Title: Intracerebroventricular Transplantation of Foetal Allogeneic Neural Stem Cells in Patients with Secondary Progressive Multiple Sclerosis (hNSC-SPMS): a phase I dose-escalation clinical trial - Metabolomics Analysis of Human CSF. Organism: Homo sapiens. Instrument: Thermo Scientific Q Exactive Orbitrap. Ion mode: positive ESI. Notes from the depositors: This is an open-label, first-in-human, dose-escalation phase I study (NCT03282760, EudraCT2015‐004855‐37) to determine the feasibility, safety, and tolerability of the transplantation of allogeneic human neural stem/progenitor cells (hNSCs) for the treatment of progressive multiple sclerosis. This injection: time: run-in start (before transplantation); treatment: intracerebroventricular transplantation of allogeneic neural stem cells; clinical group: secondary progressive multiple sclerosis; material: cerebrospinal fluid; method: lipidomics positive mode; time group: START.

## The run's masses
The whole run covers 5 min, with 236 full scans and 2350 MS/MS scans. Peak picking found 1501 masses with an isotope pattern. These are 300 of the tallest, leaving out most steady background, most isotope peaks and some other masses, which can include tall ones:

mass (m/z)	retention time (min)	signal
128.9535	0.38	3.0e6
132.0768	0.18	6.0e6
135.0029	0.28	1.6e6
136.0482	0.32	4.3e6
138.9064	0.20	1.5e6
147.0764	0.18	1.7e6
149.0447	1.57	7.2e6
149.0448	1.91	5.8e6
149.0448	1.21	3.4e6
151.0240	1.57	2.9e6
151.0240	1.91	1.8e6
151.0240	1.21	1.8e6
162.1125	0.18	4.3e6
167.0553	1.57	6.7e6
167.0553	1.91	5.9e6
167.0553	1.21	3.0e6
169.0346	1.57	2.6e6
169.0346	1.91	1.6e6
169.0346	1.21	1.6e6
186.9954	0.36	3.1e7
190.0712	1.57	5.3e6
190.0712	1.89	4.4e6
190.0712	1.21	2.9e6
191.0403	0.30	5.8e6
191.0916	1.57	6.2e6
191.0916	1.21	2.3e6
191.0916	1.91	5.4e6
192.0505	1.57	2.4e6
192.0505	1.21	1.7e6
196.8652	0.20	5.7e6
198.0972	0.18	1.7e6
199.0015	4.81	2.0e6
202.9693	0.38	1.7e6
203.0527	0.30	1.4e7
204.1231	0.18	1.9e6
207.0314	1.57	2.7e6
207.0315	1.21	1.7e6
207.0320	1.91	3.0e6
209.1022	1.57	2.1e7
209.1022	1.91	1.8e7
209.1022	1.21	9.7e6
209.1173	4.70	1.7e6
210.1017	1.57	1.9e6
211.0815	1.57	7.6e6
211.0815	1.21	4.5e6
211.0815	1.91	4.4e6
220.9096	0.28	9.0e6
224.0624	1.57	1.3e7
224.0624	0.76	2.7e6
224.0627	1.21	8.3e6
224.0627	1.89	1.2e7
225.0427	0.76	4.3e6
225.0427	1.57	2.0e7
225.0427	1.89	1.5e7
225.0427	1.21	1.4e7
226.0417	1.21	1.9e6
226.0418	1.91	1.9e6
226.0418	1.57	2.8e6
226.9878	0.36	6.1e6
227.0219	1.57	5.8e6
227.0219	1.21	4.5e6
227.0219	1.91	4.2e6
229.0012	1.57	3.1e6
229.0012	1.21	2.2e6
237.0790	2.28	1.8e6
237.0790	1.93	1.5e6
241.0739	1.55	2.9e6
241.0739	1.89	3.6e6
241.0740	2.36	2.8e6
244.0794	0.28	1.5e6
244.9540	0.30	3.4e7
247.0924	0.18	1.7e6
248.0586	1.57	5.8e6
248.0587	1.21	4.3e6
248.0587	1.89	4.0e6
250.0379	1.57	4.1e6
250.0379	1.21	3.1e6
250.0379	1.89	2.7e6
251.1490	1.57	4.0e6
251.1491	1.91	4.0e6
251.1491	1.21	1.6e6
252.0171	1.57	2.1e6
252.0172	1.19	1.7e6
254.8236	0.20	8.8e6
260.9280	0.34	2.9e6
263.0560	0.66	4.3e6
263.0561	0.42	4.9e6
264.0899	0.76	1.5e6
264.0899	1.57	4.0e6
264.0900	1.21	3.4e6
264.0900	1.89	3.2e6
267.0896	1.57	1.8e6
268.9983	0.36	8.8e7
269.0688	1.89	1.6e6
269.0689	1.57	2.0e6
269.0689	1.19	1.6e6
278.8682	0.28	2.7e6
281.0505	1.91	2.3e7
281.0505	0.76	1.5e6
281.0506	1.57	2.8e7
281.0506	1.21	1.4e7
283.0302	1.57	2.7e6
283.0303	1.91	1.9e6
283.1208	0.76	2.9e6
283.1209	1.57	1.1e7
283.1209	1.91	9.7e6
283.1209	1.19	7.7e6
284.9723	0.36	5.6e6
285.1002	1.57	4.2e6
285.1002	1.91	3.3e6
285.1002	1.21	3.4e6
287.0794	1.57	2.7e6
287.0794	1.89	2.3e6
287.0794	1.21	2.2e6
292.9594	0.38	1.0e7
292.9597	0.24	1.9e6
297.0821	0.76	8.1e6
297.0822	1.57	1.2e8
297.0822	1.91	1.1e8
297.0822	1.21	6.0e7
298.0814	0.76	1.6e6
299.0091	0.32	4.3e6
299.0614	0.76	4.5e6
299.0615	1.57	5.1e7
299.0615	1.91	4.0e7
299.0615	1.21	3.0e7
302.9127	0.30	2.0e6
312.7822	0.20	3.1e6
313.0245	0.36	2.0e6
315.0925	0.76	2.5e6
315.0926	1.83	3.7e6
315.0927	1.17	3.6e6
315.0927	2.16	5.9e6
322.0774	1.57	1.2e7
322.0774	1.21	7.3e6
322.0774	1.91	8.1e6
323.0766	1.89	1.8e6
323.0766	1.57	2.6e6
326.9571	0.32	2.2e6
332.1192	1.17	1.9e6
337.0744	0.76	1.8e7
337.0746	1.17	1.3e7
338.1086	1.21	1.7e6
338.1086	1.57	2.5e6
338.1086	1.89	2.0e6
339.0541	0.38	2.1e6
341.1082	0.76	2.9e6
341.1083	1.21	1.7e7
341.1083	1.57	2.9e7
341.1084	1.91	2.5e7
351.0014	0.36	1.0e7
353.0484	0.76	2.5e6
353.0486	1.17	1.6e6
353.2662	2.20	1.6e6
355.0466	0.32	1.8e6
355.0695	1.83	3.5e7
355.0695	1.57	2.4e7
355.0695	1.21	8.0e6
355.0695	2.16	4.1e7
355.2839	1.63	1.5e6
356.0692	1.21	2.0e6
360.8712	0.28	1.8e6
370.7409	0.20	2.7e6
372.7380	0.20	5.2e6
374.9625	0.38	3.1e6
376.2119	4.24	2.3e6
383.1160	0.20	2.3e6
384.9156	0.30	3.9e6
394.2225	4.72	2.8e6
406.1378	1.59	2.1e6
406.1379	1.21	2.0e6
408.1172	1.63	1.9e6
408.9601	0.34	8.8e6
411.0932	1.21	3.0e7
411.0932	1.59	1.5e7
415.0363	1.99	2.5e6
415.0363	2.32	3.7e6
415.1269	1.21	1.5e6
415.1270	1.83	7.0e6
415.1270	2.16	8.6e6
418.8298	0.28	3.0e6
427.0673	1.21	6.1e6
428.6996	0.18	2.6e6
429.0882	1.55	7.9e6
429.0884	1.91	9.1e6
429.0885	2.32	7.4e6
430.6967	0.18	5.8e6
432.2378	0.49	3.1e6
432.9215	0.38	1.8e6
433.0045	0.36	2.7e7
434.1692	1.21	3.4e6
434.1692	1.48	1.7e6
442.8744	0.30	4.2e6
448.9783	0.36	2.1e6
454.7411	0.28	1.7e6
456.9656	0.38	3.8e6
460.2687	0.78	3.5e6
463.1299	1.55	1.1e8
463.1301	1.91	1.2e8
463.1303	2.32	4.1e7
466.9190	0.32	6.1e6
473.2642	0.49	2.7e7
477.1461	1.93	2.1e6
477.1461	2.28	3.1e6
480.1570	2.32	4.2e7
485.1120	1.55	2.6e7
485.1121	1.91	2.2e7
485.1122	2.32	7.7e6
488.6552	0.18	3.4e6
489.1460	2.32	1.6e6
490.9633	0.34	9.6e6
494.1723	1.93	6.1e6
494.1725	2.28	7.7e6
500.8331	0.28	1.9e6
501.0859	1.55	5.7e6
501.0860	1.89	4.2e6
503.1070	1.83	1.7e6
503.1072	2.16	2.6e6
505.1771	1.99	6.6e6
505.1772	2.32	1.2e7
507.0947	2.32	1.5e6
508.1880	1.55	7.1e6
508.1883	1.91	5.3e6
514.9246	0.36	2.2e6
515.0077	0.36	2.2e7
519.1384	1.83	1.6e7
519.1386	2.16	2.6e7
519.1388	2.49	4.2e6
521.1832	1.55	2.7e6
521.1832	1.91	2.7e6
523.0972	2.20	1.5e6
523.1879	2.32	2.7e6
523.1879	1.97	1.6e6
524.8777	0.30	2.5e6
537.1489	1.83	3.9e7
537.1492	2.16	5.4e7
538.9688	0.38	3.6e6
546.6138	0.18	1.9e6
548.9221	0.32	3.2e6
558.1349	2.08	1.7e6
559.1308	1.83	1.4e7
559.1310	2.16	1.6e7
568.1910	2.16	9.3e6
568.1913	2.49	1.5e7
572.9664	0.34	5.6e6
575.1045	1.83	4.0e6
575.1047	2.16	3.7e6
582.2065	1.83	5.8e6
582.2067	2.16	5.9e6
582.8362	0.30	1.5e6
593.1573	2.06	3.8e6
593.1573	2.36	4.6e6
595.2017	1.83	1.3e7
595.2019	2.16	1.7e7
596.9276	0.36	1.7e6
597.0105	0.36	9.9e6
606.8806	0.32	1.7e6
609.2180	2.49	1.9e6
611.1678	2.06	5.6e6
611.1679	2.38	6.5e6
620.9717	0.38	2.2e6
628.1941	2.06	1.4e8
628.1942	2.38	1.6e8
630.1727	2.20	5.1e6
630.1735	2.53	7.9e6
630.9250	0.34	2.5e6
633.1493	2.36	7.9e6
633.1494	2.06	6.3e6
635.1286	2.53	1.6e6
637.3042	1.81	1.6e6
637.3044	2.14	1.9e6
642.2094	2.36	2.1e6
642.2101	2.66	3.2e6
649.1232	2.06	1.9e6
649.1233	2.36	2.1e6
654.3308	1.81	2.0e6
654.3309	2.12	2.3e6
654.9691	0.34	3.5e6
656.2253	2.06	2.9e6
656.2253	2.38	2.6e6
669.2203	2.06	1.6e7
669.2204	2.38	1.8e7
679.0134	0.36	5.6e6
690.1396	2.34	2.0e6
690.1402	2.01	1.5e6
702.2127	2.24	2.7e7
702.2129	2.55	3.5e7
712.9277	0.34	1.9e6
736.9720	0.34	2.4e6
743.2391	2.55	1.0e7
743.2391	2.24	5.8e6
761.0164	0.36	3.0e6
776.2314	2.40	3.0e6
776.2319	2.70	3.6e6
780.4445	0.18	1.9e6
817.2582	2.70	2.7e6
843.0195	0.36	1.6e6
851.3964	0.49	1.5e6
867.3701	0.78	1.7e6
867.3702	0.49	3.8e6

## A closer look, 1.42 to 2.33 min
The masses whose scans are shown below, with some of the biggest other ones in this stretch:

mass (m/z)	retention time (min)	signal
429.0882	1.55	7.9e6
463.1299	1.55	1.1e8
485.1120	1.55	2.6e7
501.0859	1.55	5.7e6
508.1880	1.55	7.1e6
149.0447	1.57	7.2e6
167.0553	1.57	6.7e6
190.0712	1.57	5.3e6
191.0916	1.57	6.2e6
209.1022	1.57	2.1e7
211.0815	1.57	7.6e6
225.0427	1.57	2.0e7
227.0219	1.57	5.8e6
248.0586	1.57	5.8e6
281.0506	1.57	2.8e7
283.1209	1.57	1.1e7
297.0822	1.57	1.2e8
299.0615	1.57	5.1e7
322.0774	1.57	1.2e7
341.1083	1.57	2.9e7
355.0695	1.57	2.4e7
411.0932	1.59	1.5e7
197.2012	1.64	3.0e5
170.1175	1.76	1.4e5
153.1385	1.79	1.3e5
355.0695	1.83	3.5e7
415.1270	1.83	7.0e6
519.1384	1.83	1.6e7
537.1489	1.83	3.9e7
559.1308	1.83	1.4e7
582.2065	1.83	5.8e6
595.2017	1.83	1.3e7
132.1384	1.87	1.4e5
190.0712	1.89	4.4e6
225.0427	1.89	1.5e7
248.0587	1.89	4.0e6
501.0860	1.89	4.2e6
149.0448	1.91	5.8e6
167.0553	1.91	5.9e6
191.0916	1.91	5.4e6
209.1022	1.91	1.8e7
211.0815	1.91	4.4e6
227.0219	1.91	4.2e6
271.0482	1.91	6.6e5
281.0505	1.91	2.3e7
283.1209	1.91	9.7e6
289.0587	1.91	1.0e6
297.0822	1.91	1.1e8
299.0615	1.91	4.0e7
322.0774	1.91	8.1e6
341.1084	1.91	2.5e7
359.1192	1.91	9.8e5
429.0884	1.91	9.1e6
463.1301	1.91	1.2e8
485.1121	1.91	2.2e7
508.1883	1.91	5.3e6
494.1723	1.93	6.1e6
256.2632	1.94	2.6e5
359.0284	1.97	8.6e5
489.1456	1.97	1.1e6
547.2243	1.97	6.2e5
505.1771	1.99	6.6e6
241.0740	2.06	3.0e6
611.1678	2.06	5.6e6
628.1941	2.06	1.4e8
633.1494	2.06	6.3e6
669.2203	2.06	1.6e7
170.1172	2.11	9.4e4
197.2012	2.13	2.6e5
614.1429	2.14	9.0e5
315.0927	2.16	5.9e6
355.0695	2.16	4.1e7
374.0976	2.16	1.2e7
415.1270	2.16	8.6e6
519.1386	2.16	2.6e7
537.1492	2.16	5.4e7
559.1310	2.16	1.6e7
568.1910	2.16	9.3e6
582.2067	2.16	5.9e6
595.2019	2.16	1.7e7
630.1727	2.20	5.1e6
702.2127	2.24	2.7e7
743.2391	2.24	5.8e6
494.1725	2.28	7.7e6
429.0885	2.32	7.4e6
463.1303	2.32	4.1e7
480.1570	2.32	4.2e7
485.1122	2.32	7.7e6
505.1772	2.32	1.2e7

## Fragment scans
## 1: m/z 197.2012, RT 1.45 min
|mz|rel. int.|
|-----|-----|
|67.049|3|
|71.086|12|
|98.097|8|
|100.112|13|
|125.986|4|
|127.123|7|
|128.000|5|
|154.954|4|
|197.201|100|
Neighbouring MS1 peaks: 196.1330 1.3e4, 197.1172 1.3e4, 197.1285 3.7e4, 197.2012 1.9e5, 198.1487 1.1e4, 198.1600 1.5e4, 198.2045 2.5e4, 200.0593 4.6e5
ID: Ion formula C12H25N2+; adduct and structure open. Estimated probability 0.99.
Peak formulas, by exact mass:
197.201 C12H25N2+ precursor
127.123 C7H15N2+ loss of C5H10
100.112 C6H14N+ loss of C6H11N
98.097 C6H12N+ loss of C6H13N
71.086 C5H11+

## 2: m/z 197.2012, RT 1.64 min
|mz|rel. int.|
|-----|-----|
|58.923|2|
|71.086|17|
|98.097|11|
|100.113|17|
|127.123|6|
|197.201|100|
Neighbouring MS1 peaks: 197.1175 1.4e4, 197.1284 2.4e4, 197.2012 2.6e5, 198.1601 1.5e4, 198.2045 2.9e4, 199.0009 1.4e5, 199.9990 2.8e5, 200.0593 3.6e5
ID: Ion formula C12H25N2+; adduct and structure open. Estimated probability 0.99.
Peak formulas, by exact mass:
197.201 C12H25N2+ precursor
127.123 C7H15N2+ loss of C5H10
100.113 C6H14N+ loss of C6H11N
98.097 C6H12N+ loss of C6H13N
71.086 C5H11+

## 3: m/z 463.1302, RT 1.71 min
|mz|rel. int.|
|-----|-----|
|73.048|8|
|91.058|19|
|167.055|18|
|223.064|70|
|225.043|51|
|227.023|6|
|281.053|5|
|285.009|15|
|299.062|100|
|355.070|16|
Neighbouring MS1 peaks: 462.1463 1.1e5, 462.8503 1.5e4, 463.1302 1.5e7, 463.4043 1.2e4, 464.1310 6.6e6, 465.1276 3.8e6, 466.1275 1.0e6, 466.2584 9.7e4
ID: Likely siloxane background ion. Estimated probability 0.90.

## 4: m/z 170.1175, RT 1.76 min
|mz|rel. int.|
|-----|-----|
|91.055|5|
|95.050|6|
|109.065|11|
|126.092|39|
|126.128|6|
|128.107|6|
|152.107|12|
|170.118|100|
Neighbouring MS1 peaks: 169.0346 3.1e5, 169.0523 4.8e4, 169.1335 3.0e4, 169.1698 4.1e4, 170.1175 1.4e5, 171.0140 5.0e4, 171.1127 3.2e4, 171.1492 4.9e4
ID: Ion formula C9H16NO2+; adduct and structure open. Estimated probability 0.99.
Peak formulas, by exact mass:
170.118 C9H16NO2+ precursor
152.107 C9H14NO+ loss of H2O
128.107 C7H14NO+ loss of C2H2O
126.128 C8H16N+ loss of CO2
126.092 C7H12NO+ loss of C2H4O
109.065 C7H9O+ loss of C2H7NO
95.050 C6H7O+ loss of C3H9NO
91.055 C7H7+

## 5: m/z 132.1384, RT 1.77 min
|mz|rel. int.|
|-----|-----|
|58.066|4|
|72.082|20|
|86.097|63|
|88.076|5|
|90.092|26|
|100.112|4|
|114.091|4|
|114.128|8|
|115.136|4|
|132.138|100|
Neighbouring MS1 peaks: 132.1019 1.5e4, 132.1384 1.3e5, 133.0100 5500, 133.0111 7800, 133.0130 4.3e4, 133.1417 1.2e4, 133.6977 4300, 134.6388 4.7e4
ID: Ion C7H18NO+, likely [M+H]+ of C7H17NO; structure open. Estimated probability 0.79.
Chance of each structure for C7H17NO [M+H]+:
N-methyl-N-propylpropan-1-amine oxide, CCC[N+](C)([O-])CCC (in silico): 0.13
other: 0.87
Peak formulas, by exact mass:
132.138 C7H18NO+ precursor
114.128 C7H16N+ loss of H2O
100.112 C6H14N+ loss of CH4O
90.092 C4H12NO+ loss of C3H6
88.076 C4H10NO+ loss of C3H8
86.097 C5H12N+ loss of C2H6O
72.082 C4H10N+ loss of C3H8O
58.066 C3H8N+ loss of C4H10O

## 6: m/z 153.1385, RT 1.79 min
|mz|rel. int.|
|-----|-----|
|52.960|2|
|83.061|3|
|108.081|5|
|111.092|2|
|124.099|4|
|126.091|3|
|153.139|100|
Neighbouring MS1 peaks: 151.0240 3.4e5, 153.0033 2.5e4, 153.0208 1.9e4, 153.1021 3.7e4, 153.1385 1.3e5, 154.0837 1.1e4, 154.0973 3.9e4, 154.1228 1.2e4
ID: Ion formula C9H17N2+; adduct and structure open. Estimated probability 0.99.
Peak formulas, by exact mass:
153.139 C9H17N2+ precursor
111.092 C6H11N2+ loss of C3H6
108.081 C7H10N+ loss of C2H7N
83.061 C4H7N2+ loss of C5H10

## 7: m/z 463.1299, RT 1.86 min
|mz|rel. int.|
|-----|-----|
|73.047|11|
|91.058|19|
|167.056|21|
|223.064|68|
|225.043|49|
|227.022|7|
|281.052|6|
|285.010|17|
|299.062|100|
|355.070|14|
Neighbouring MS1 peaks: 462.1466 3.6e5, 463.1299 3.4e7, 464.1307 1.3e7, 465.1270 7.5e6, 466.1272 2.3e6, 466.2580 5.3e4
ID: Likely siloxane background ion. Estimated probability 0.92.

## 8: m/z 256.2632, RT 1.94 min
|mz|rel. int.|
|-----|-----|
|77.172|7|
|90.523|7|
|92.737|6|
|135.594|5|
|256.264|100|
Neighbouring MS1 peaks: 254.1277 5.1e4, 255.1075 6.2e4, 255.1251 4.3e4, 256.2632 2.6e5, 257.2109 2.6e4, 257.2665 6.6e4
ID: Ion formula C16H34NO+; adduct and structure open. This scan alone may not settle the call.

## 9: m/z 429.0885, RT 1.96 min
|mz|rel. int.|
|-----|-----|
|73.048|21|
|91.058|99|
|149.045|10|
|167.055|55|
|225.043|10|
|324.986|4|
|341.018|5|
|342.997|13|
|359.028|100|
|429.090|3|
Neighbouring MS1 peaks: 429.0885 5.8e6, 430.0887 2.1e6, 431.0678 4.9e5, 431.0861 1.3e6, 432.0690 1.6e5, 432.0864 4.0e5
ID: Likely siloxane background ion. Estimated probability 0.95.

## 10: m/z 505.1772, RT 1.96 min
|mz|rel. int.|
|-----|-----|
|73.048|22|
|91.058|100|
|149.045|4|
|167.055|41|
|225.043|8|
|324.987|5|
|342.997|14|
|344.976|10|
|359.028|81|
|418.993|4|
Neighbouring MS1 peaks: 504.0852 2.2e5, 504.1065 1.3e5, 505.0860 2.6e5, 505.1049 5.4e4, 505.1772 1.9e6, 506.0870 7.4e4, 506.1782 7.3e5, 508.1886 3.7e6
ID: Likely siloxane background ion. Estimated probability 0.95.

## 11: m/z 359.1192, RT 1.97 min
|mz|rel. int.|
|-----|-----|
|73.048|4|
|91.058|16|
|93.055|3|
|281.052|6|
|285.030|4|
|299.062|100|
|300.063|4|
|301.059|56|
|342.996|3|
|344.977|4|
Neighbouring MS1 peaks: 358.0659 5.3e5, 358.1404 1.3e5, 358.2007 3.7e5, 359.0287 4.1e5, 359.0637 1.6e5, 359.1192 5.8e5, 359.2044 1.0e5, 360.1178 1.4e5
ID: Likely siloxane background ion. Estimated probability 0.95. The spectrum may be mixed.

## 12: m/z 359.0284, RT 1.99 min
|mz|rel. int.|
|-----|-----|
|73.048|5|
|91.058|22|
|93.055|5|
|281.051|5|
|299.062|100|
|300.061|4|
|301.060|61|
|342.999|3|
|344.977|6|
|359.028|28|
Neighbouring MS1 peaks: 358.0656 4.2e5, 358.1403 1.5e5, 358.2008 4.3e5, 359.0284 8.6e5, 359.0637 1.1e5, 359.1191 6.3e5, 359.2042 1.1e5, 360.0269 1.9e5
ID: Likely siloxane background ion. Estimated probability 0.95. The spectrum may be mixed.

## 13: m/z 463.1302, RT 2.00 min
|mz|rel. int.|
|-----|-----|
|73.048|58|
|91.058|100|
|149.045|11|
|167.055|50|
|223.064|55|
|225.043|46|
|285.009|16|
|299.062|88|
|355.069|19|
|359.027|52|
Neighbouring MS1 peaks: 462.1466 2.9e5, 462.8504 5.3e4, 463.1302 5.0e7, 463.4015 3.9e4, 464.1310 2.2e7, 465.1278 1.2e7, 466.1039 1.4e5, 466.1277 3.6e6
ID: Likely siloxane background ion. Estimated probability 0.90.

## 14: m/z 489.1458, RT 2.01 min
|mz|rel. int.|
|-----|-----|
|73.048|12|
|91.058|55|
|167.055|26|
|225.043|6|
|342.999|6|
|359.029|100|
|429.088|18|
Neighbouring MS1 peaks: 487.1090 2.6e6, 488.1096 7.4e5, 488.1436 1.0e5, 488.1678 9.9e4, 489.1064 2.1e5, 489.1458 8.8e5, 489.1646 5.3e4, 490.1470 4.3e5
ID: Likely siloxane background ion. Estimated probability 0.95.

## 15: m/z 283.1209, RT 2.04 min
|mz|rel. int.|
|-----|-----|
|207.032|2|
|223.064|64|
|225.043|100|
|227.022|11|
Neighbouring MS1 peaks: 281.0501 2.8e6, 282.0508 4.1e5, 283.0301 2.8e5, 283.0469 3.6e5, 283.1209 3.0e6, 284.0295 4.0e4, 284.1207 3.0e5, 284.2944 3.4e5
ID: Likely siloxane background ion. Estimated probability 0.95.

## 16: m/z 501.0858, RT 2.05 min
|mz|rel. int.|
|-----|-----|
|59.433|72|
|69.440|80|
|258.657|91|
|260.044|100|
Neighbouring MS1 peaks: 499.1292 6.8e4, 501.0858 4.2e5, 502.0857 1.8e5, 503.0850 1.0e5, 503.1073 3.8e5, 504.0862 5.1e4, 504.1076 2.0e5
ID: Ion formula probably C23H21F3KN2O3S+. This ion alone may not settle the call. Much of the strong signal is not assigned to this ion.

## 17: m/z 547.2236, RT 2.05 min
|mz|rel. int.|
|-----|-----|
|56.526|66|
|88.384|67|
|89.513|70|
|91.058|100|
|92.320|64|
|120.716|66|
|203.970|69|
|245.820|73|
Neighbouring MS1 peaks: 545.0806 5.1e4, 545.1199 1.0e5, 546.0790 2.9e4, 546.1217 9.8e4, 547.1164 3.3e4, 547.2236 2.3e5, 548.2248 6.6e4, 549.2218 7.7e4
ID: Likely siloxane background ion. This scan alone may not settle the call. Estimated probability 0.93.

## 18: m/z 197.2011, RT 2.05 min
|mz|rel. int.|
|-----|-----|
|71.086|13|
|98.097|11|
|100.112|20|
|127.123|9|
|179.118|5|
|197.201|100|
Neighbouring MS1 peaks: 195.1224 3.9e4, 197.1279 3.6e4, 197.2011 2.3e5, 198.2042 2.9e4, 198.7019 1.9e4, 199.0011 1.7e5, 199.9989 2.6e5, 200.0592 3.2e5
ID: Ion formula C12H25N2+; adduct and structure open. Estimated probability 0.99.
Peak formulas, by exact mass:
197.201 C12H25N2+ precursor
127.123 C7H15N2+ loss of C5H10
100.112 C6H14N+ loss of C6H11N
98.097 C6H12N+ loss of C6H13N
71.086 C5H11+

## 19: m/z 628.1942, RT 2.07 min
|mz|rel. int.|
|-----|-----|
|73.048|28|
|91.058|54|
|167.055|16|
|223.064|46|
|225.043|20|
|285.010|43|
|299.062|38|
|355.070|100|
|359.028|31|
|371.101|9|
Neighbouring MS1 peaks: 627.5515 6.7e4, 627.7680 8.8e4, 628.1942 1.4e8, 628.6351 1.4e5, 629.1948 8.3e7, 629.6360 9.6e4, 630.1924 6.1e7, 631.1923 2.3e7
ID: Likely siloxane background ion. Estimated probability 0.95.

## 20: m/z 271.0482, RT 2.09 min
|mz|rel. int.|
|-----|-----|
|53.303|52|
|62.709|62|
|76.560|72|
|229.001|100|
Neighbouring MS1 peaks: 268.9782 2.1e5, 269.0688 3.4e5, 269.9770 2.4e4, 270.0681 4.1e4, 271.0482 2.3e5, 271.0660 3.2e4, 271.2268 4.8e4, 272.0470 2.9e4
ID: Ion formula probably C11H12ClN2O4+. This ion alone may not settle the call. Much of the strong signal is not assigned to this ion.

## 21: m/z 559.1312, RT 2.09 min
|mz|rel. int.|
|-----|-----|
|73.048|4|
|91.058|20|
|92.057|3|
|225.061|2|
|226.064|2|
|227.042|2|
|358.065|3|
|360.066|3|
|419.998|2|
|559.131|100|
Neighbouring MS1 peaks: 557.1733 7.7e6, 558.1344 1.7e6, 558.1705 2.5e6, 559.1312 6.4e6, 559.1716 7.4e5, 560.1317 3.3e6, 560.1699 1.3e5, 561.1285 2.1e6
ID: Tentative formulas, best first: C31H24N2NaO5S+, score 0.39.

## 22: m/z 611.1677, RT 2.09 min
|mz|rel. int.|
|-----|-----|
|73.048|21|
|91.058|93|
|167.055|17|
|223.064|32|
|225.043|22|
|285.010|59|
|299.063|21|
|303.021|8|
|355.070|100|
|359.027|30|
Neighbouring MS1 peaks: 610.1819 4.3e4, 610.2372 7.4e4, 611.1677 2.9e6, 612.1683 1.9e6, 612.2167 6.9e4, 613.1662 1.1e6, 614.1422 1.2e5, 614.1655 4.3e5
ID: Likely siloxane background ion. Estimated probability 0.95.

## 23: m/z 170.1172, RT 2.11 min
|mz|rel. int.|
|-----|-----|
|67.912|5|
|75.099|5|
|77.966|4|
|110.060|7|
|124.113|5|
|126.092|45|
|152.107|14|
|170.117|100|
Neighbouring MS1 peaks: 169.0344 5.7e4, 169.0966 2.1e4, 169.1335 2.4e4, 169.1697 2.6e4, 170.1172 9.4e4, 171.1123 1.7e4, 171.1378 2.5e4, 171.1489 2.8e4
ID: Ion formula C9H16NO2+; adduct and structure open. Estimated probability 0.98.
Peak formulas, by exact mass:
170.117 C9H16NO2+ precursor
152.107 C9H14NO+ loss of H2O
126.092 C7H12NO+ loss of C2H4O
124.113 C8H14N+ loss of CH2O2
110.060 C6H8NO+ loss of C3H8O

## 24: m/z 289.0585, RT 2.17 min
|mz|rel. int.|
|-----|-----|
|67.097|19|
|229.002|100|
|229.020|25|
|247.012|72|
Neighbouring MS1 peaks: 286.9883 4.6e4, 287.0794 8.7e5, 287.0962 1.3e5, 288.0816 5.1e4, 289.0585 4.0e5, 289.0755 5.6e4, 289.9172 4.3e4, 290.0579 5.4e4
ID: Ion formula probably C11H14ClN2O5+. This scan alone may not settle the call. Estimated probability 0.78.
Peak formulas, by exact mass:
247.012 C8H8ClN2O5+ loss of C3H6
229.002 C8H6ClN2O4+ loss of C3H8O

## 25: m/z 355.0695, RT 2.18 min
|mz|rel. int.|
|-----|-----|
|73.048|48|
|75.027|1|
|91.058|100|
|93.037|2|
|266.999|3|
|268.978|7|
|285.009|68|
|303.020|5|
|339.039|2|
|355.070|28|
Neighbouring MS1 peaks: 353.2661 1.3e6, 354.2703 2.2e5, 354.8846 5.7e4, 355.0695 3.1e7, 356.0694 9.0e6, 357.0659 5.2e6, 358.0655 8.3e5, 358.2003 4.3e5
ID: Likely siloxane background ion. Estimated probability 0.95.

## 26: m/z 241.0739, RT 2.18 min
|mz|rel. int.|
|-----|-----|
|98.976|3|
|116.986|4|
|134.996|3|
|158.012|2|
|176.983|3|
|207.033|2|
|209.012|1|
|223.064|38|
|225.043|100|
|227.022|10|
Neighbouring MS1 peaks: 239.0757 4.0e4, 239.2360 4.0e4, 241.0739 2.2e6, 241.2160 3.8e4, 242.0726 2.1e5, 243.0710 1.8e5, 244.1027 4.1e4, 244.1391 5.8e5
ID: Likely siloxane background ion. Estimated probability 0.95.

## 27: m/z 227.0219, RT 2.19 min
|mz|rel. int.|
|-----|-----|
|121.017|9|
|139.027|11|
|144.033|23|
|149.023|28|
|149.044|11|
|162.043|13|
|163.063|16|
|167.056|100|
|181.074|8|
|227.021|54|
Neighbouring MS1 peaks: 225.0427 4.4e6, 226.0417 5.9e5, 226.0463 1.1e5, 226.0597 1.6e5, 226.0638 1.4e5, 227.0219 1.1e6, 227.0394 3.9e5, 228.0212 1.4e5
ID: Likely siloxane background ion. Estimated probability 0.95.

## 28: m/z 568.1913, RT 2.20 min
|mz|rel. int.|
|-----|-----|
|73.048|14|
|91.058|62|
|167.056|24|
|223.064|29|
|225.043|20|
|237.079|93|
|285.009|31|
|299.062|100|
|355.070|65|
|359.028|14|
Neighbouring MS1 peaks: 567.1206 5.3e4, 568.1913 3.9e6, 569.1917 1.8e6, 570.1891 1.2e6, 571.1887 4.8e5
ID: Likely siloxane background ion. Estimated probability 0.95.

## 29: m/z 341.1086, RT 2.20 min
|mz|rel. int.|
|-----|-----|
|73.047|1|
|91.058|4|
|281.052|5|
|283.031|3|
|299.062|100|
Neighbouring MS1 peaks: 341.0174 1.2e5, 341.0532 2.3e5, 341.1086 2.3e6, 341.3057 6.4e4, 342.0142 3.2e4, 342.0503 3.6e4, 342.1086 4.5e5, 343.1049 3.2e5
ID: Likely siloxane background ion. Estimated probability 0.95.

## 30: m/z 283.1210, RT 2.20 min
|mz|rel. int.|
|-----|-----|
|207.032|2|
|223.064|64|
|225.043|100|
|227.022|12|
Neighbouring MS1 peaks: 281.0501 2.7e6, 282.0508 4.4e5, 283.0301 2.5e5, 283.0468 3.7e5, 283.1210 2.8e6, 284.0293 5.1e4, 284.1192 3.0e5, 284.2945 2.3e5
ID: Likely siloxane background ion. Estimated probability 0.95.

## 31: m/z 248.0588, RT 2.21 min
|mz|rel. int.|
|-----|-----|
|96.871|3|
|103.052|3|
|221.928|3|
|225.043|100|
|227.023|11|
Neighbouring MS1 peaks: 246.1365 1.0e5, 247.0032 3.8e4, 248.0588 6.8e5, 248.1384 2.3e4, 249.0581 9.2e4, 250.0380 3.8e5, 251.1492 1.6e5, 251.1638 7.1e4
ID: Likely siloxane background ion. Estimated probability 0.95.

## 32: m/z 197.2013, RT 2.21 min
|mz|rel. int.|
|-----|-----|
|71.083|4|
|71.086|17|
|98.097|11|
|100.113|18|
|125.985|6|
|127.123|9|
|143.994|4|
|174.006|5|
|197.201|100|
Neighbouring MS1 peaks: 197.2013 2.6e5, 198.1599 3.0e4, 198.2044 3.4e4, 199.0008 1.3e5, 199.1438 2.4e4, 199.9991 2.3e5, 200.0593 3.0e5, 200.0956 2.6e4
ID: Ion formula C12H25N2+; adduct and structure open. Estimated probability 1.00.
Peak formulas, by exact mass:
197.201 C12H25N2+ precursor
127.123 C7H15N2+ loss of C5H10
100.113 C6H14N+ loss of C6H11N
98.097 C6H12N+ loss of C6H13N
71.086 C5H11+

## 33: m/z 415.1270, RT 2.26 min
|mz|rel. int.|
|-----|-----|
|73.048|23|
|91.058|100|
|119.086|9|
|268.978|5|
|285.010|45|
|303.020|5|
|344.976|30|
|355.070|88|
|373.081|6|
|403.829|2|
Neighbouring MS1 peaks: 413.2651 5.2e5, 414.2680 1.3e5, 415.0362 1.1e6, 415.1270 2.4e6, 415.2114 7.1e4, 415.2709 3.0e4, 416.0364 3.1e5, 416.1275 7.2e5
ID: Likely siloxane background ion. Estimated probability 0.95.

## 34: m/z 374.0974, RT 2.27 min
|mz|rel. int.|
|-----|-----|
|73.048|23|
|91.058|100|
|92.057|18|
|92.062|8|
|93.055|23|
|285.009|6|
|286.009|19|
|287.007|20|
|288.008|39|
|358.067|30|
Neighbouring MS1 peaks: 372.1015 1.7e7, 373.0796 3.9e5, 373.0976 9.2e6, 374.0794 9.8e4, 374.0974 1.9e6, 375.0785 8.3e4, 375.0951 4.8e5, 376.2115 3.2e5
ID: Tentative formulas, best first: C15H18F2N3O4S+, score 0.72. The first would be C15H17F2N3O4S as [M+H]+. If C15H18F2N3O4S+: peaks explained: 358.067 C14H14F2N3O4S+, 286.009 C10H6F2N3O3S+, 93.055 C3H9O3+, 91.058 C4H11S+.

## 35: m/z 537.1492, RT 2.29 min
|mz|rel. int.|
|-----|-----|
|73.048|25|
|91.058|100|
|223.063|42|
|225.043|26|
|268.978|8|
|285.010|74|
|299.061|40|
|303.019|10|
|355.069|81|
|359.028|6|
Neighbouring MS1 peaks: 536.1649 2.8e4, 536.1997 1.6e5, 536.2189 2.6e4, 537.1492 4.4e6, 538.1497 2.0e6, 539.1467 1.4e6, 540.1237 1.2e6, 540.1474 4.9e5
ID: Likely siloxane background ion. Estimated probability 0.95.

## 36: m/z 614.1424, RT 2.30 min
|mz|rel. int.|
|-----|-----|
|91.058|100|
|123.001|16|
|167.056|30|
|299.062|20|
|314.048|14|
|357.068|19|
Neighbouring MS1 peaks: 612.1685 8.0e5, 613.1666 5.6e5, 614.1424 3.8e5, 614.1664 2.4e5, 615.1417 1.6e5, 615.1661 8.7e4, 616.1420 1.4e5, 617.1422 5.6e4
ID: Likely siloxane background ion. Estimated probability 0.95.

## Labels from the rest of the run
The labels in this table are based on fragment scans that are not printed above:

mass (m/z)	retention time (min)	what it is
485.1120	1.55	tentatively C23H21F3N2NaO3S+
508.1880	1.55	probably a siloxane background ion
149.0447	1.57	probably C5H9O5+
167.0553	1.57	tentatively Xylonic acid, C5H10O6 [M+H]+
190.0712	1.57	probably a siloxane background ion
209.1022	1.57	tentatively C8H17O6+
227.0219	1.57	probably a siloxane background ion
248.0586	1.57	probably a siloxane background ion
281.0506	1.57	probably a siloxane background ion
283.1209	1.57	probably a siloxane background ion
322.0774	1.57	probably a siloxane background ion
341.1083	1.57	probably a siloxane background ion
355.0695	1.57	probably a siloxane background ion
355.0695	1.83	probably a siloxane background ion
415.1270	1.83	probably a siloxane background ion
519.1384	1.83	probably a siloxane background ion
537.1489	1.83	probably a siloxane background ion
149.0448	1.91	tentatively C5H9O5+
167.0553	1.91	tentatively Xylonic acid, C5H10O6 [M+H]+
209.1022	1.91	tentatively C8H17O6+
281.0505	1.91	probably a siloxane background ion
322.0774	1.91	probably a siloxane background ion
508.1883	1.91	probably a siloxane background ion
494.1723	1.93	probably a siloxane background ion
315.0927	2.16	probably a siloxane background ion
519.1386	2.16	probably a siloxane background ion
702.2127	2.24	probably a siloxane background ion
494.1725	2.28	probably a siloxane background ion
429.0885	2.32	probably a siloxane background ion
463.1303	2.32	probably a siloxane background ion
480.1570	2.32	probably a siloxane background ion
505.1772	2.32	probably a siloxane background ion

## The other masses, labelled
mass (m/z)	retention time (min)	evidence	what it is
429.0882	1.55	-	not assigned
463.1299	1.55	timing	probably [M+H]+ of the molecule that gives 485.1120 (tentatively C23H21F3N2O3S)
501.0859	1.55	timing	probably [M+K]+ of the molecule that gives 485.1120 (tentatively C23H21F3N2O3S)
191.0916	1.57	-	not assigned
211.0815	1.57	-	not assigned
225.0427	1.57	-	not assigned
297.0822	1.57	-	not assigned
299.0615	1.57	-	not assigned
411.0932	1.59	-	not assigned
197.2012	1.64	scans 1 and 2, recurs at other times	C12H25N2+ (perhaps background, or a peak's tail)
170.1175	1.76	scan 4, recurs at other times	C9H16NO2+ (perhaps background, or a peak's tail)
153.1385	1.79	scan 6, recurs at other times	C9H17N2+ (perhaps background, or a peak's tail)
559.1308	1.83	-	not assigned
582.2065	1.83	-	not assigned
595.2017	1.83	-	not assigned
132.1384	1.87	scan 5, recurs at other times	probably C7H17NO [M+H]+ (perhaps background, or a peak's tail)
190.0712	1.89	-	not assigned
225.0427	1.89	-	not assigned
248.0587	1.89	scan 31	probably a siloxane background ion
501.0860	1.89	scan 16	tentatively C23H21F3KN2O3S+ (the spectrum may be mixed), which with 463.1301 and 485.1121 fits [M+K]+ of C23H21F3N2O3S
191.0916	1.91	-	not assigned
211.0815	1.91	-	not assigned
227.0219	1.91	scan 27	probably a siloxane background ion
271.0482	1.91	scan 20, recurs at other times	tentatively C11H12ClN2O4+ (the spectrum may be mixed) (perhaps background, or a peak's tail)
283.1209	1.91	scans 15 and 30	probably a siloxane background ion
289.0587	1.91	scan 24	tentatively C11H14ClN2O5+
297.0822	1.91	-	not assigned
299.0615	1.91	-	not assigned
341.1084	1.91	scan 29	probably a siloxane background ion
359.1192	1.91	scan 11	probably a siloxane background ion
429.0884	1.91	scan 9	probably a siloxane background ion
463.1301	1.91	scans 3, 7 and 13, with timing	probably [M+H]+ of the molecule that gives 501.0860 (tentatively C23H21F3N2O3S)
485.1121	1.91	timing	probably [M+Na]+ of the molecule that gives 501.0860 (tentatively C23H21F3N2O3S)
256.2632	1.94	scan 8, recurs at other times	probably C16H34NO+ (perhaps background, or a peak's tail)
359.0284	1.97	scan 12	probably a siloxane background ion
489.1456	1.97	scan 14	probably a siloxane background ion
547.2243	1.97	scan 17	probably a siloxane background ion
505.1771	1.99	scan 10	probably a siloxane background ion
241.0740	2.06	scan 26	probably a siloxane background ion
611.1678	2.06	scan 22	probably a siloxane background ion
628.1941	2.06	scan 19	probably a siloxane background ion
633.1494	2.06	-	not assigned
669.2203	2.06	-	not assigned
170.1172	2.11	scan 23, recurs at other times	C9H16NO2+ (perhaps background, or a peak's tail)
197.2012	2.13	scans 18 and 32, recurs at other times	C12H25N2+ (perhaps background, or a peak's tail)
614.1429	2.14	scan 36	probably a siloxane background ion
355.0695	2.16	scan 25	probably a siloxane background ion
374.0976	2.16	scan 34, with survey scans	probably an isotope peak of 371.1009
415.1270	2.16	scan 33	probably a siloxane background ion
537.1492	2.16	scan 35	probably a siloxane background ion
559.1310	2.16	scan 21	not assigned
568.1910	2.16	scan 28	probably a siloxane background ion
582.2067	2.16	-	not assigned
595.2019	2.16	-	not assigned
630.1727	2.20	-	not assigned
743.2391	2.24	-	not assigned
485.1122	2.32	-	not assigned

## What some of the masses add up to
- At 1.55 min, 3 masses probably come from one molecule, C23H21F3N2O3S: 485.1120 [M+Na]+, 463.1299 [M+H]+ and 501.0859 [M+K]+.
- At 1.89 min, 3 masses probably come from one molecule, C23H21F3N2O3S: 501.0860 [M+K]+, 463.1301 [M+H]+ and 485.1121 [M+Na]+.